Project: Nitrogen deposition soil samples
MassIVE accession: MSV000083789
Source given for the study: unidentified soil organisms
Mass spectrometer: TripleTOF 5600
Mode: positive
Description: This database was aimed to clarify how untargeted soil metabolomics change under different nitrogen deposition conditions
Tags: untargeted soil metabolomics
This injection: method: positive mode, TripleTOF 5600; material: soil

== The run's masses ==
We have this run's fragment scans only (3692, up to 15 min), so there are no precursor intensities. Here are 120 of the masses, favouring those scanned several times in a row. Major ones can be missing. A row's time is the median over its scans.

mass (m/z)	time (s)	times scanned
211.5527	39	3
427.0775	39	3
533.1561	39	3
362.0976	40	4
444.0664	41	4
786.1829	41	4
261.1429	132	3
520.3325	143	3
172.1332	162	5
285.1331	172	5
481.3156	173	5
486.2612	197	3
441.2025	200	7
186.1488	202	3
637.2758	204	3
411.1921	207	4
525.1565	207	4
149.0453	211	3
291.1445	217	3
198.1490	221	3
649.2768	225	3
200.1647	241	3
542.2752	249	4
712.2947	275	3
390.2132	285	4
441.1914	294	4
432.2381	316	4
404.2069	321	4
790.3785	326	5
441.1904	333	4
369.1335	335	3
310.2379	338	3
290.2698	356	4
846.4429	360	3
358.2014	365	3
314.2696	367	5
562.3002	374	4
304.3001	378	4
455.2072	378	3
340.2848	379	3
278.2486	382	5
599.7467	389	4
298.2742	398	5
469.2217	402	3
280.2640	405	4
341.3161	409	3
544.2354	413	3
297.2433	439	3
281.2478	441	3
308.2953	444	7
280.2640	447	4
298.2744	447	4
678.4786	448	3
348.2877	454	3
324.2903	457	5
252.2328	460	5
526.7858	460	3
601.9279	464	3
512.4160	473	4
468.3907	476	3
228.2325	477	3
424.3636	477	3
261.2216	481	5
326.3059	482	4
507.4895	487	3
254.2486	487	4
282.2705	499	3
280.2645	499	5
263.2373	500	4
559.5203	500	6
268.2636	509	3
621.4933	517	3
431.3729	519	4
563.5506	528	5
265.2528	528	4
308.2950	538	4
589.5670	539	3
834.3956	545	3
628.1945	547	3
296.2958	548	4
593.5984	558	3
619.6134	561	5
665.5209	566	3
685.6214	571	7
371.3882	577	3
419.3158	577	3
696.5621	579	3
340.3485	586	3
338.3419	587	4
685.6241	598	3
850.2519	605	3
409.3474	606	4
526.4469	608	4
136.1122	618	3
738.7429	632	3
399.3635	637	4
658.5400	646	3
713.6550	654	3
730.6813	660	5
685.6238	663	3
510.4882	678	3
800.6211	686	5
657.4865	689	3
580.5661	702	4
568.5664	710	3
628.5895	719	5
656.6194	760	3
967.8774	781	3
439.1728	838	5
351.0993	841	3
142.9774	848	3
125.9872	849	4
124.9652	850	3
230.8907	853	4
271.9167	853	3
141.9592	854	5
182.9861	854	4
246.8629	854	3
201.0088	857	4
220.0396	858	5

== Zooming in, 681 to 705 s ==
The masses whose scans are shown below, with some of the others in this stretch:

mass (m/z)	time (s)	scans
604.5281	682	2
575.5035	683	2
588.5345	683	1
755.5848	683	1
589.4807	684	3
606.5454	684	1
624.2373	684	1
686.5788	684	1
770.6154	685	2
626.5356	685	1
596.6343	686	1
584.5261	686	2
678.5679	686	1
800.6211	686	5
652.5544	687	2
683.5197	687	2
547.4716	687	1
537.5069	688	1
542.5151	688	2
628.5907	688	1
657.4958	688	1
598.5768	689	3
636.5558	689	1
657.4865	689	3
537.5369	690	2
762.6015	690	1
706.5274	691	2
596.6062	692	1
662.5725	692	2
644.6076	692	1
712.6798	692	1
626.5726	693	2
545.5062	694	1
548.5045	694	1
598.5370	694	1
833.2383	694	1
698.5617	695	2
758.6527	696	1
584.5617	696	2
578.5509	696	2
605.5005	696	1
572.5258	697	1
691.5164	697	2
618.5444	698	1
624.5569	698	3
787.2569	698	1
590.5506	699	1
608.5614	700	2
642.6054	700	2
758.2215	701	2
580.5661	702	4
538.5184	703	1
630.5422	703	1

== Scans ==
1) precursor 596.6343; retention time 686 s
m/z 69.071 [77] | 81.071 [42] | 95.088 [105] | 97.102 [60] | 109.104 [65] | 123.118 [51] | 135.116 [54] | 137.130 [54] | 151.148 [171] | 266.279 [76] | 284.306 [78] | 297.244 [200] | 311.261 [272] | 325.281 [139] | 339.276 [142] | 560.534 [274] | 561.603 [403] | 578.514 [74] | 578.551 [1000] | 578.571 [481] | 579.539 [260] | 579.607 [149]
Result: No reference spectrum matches. No formula scored well. Neutral losses: NH3 to 579.607. Small ions: 123.118 C9H15+, 97.102 C7H13+, 69.071 C5H9+.

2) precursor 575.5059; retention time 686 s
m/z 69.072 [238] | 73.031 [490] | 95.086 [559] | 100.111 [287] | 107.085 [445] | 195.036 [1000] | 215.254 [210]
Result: Best ion formula, uncertain: C37H67O4+.

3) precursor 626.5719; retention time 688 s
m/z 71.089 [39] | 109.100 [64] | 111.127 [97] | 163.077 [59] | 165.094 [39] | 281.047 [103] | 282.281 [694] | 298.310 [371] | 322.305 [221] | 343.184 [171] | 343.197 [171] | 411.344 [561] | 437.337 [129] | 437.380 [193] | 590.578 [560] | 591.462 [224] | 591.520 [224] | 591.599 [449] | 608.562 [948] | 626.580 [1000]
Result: Probably Cer 38:1;O4, C38H75NO5, as [M+H]+.

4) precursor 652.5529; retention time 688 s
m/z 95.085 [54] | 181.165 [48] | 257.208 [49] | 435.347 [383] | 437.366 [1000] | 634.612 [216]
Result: Lipid: TG 36:2 (C39H70O6, [M+NH4]+).
Peak assignments:
- 95.085 C7H11+
- 435.347 C27H47O4+
- 437.366 C27H49O4+

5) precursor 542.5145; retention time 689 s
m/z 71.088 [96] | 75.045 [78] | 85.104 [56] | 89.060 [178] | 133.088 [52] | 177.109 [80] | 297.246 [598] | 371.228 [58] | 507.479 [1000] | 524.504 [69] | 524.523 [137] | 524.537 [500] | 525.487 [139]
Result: C33H68NO4+; most likely C33H64O4 as [M+NH4]+. No structure assigned. Confidence 0.92.
Peak assignments:
- 75.045 C3H7O2+
- 507.479 C33H63O3+
- 524.504 C33H66NO3+
- 525.487 C33H65O4+

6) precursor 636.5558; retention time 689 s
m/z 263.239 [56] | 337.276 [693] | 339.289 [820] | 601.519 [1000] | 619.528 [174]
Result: Lipid: DG 18:1_18:2 (C39H70O5, [M+NH4]+).
Peak assignments:
- 263.239 C18H31O+
- 337.276 C21H37O3+
- 339.289 C21H39O3+
- 601.519 C39H69O4+
- 619.528 C39H71O5+

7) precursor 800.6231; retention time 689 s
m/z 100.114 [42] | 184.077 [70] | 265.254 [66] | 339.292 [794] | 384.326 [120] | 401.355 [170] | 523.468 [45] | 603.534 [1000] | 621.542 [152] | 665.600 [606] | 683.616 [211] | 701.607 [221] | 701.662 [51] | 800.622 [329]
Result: Level 4: C45H86NO10+.
Peak assignments:
- 100.114 C6H14N+
- 184.077 C12H10NO+
- 265.254 C18H33O+
- 339.292 C21H39O3+
- 384.326 C26H42NO+
- 603.534 C39H71O4+
- 621.542 C39H73O5+
- 683.616 C42H83O6+
- 800.622 precursor

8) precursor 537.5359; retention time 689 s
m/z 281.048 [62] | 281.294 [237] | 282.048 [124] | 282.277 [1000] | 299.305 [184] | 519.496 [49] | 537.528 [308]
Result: The ion is C34H69N2O2+. This scan alone may not settle the call.

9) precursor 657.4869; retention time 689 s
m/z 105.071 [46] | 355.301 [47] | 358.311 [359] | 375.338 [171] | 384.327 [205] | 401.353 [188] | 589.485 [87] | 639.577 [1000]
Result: Appears at about the same time as scan 6, and the two masses fit one molecule, C39H70O5, as [M+NH4]+ there and [M+K]+ here. That would make the ion C39H70KO5+.

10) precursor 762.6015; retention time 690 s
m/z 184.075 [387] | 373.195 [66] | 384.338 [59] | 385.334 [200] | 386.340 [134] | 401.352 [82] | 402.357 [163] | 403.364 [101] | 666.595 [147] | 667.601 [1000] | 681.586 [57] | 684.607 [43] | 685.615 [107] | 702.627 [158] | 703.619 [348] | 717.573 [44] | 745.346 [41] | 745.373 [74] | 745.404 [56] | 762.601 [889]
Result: C42H85NO8P+; most likely C42H84NO8P as [M+H]+. No structure assigned. Confidence 0.71. Class: Glycerophospholipids.
Peak assignments:
- 385.334 C23H45O4+
- 402.357 C23H48NO4+
- 666.595 C41H81NO3P+
- 681.586 C38H82O7P+
- 684.607 C41H83NO4P+
- 762.601 precursor

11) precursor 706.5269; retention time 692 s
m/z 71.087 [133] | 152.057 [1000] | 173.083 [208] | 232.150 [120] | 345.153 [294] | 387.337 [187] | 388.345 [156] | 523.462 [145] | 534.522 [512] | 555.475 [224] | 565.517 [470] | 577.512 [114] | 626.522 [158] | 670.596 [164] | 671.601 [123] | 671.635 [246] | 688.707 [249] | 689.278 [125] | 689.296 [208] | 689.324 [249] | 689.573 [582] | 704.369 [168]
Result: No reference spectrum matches. No formula scored well. Small ions: 71.087 C5H11+.

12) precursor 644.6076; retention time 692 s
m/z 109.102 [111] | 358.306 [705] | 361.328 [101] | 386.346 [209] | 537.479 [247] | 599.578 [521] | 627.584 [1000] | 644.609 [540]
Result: Best ion formula, uncertain: C39H80NO5+. The selected precursor is its M+2 isotope peak. Confidence 0.55.

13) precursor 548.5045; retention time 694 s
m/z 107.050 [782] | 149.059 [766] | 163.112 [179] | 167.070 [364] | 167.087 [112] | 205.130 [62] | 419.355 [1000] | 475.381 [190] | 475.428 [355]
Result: Tentatively Irganox 1076, CCCCCCCCCCCCCCCCCCOC(=O)CCc1cc(C(C)(C)C)c(O)c(C(C)(C)C)c1 or a related isomer (C35H62O3, [M+NH4]+). Confidence 0.59.
Peak assignments:
- 107.050 C7H7O+
- 149.059 C9H9O2+
- 163.112 C11H15O+
- 167.070 C9H11O3+
- 167.087 C13H11+
- 419.355 C27H47O3+

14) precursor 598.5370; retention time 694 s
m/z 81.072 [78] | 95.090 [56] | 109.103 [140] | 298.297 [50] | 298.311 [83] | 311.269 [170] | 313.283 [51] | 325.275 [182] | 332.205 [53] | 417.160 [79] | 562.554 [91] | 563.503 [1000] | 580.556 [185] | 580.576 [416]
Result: C36H72NO5+; most likely C36H68O5 as [M+NH4]+. No structure assigned. This scan alone may not settle the call. Confidence 0.77.
Peak assignments:
- 298.311 C19H40NO+
- 325.275 C20H37O3+
- 563.503 C36H67O4+

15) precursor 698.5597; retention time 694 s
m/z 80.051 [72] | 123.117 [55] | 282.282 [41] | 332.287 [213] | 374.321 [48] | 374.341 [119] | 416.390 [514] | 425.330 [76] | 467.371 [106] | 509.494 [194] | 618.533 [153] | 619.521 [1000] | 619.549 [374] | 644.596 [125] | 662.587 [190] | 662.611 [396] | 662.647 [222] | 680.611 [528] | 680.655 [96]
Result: Likely inorganic or metal-containing ion. Confidence 0.80.

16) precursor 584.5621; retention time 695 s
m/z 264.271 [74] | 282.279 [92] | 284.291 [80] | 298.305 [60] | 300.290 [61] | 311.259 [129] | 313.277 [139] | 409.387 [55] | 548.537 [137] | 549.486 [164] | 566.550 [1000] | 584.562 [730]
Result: C36H74NO4+; most likely C36H73NO4 as [M+H]+. No structure assigned. Confidence 0.98. Class: Sphingolipids.
Peak assignments:
- 264.271 C18H34N+
- 282.279 C18H36NO+
- 300.290 C18H38NO2+
- 311.259 C19H35O3+
- 313.277 C19H37O3+
- 548.537 C36H70NO2+
- 566.550 C36H72NO3+
- 584.562 precursor

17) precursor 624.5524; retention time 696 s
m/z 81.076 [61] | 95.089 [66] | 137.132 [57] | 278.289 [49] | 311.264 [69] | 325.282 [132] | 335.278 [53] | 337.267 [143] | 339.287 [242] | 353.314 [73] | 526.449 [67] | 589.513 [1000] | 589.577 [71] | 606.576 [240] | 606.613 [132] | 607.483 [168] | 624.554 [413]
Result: The ion is C38H74NO5+. This scan alone may not settle the call.

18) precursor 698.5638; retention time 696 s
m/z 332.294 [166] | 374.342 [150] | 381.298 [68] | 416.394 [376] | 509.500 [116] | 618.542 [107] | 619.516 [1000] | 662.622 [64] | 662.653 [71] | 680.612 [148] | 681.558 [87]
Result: Likely inorganic or metal-containing ion. This scan alone may not settle the call. Confidence 0.78.

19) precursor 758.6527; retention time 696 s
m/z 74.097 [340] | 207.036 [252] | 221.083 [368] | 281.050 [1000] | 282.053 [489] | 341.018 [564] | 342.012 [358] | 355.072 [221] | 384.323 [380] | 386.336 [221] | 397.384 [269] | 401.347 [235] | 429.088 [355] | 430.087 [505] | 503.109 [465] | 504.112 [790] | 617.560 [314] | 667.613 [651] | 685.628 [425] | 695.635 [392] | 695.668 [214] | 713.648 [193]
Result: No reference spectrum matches. No formula scored well. Small ions: 74.097 C4H12N+.

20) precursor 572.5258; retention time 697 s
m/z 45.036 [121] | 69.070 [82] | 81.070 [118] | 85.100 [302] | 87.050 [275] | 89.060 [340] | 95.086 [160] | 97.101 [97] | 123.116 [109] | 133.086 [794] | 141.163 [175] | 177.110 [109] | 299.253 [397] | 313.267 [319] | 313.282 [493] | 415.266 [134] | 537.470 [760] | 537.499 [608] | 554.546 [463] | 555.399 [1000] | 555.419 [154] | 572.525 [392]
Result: Best ion formula, uncertain: C34H70NO5+.

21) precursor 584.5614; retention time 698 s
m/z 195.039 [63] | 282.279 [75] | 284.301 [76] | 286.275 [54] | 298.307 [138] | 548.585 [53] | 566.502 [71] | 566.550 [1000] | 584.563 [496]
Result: A weak lead: Cer 36:0;O3, C36H73NO4, [M+H]+. This scan alone may not settle the call. Confidence 0.54.
Peak assignments:
- 282.279 C18H36NO+
- 286.275 C17H36NO2+
- 566.550 C36H72NO3+
- 584.563 precursor

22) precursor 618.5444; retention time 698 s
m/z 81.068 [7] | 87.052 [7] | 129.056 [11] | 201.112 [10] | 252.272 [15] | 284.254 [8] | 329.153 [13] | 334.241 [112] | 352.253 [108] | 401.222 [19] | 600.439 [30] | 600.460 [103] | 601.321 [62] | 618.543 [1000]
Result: The ion is C37H73NNaO4+. This ion alone may not settle the call.

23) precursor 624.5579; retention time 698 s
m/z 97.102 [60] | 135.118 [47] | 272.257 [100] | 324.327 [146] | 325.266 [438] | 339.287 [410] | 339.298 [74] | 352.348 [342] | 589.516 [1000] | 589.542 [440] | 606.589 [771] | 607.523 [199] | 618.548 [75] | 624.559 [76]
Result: Best ion formula, uncertain: C38H74NO5+.

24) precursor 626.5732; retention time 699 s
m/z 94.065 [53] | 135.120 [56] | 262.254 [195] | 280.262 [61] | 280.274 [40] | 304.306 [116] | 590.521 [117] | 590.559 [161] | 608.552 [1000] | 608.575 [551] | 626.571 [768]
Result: Best ion formula, uncertain: C38H76NO5+. This ion alone may not settle the call. Some main peaks are unassigned, so the spectrum may be mixed.

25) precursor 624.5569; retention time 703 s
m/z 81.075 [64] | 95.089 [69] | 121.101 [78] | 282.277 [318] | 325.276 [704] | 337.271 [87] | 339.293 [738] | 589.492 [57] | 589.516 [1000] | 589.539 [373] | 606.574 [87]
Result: The ion is C38H74NO5+. Confidence 1.00. Class: Glycerolipids.
Peak assignments:
- 121.101 C9H13+
- 282.277 C18H36NO+
- 325.276 C20H37O3+
- 589.516 C38H69O4+

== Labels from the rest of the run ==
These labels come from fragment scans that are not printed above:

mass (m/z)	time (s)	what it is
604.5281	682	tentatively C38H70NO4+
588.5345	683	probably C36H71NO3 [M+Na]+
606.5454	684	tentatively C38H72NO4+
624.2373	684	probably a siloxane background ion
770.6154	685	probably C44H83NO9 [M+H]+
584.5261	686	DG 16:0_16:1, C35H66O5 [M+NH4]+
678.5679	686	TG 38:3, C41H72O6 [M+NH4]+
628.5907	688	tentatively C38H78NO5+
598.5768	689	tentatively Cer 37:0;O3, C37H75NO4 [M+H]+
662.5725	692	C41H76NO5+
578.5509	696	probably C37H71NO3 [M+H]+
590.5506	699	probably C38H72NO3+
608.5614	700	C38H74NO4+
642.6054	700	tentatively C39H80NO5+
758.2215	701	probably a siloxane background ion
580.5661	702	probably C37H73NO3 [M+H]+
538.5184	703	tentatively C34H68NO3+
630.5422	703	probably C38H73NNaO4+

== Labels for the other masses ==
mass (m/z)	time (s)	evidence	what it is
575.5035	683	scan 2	tentatively C37H67O4+
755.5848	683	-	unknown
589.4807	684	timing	probably [M+Na]+ of the molecule that gives 584.5261 (DG 16:0_16:1)
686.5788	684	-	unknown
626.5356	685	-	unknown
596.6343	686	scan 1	unknown
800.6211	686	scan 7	C45H86NO10+
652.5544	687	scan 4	TG 36:2, C39H70O6 [M+NH4]+
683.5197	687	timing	probably [M+Na]+ of the molecule that gives 678.5679 (TG 38:3)
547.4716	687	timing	probably [M+Na]+ of the molecule that gives 542.5151 (C33H64O4)
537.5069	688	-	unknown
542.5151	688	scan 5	probably C33H64O4 [M+NH4]+
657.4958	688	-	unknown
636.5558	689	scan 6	DG 18:1_18:2, C39H70O5 [M+NH4]+
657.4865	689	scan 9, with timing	probably [M+K]+ of the molecule that gives 636.5558 (DG 18:1_18:2)
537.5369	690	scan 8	probably C34H69N2O2+
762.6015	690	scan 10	probably C42H84NO8P [M+H]+
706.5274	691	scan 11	unknown
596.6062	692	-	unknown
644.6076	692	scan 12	perhaps an isotope peak of C39H80NO5+
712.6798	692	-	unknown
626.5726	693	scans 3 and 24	likely Cer 38:1;O4, C38H75NO5 [M+H]+
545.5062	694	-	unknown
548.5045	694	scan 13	tentatively Irganox 1076 or an isomer, C35H62O3 [M+NH4]+, usually a lab contaminant
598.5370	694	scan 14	probably C36H68O5 [M+NH4]+
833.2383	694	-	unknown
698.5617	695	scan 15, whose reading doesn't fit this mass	unknown
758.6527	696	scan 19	unknown
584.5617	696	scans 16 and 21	tentatively Cer 36:0;O3, C36H73NO4 [M+H]+
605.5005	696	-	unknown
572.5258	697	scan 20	tentatively C34H70NO5+
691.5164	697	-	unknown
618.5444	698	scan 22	probably C37H73NNaO4+
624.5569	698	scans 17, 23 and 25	probably C38H74NO5+
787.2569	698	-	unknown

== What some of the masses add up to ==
- At 686 s, 2 masses probably come from one molecule, DG 16:0_16:1 (C35H66O5): 584.5261 [M+NH4]+ and 589.4807 [M+Na]+.
- At 686 s, 2 masses probably come from one molecule, TG 38:3 (C41H72O6): 678.5679 [M+NH4]+ and 683.5197 [M+Na]+.
- At 688 s, 2 masses probably come from one molecule, C33H64O4: 542.5151 [M+NH4]+ and 547.4716 [M+Na]+.
- At 689 s, 2 masses probably come from one molecule, DG 18:1_18:2 (C39H70O5): 636.5558 [M+NH4]+ and 657.4865 [M+K]+.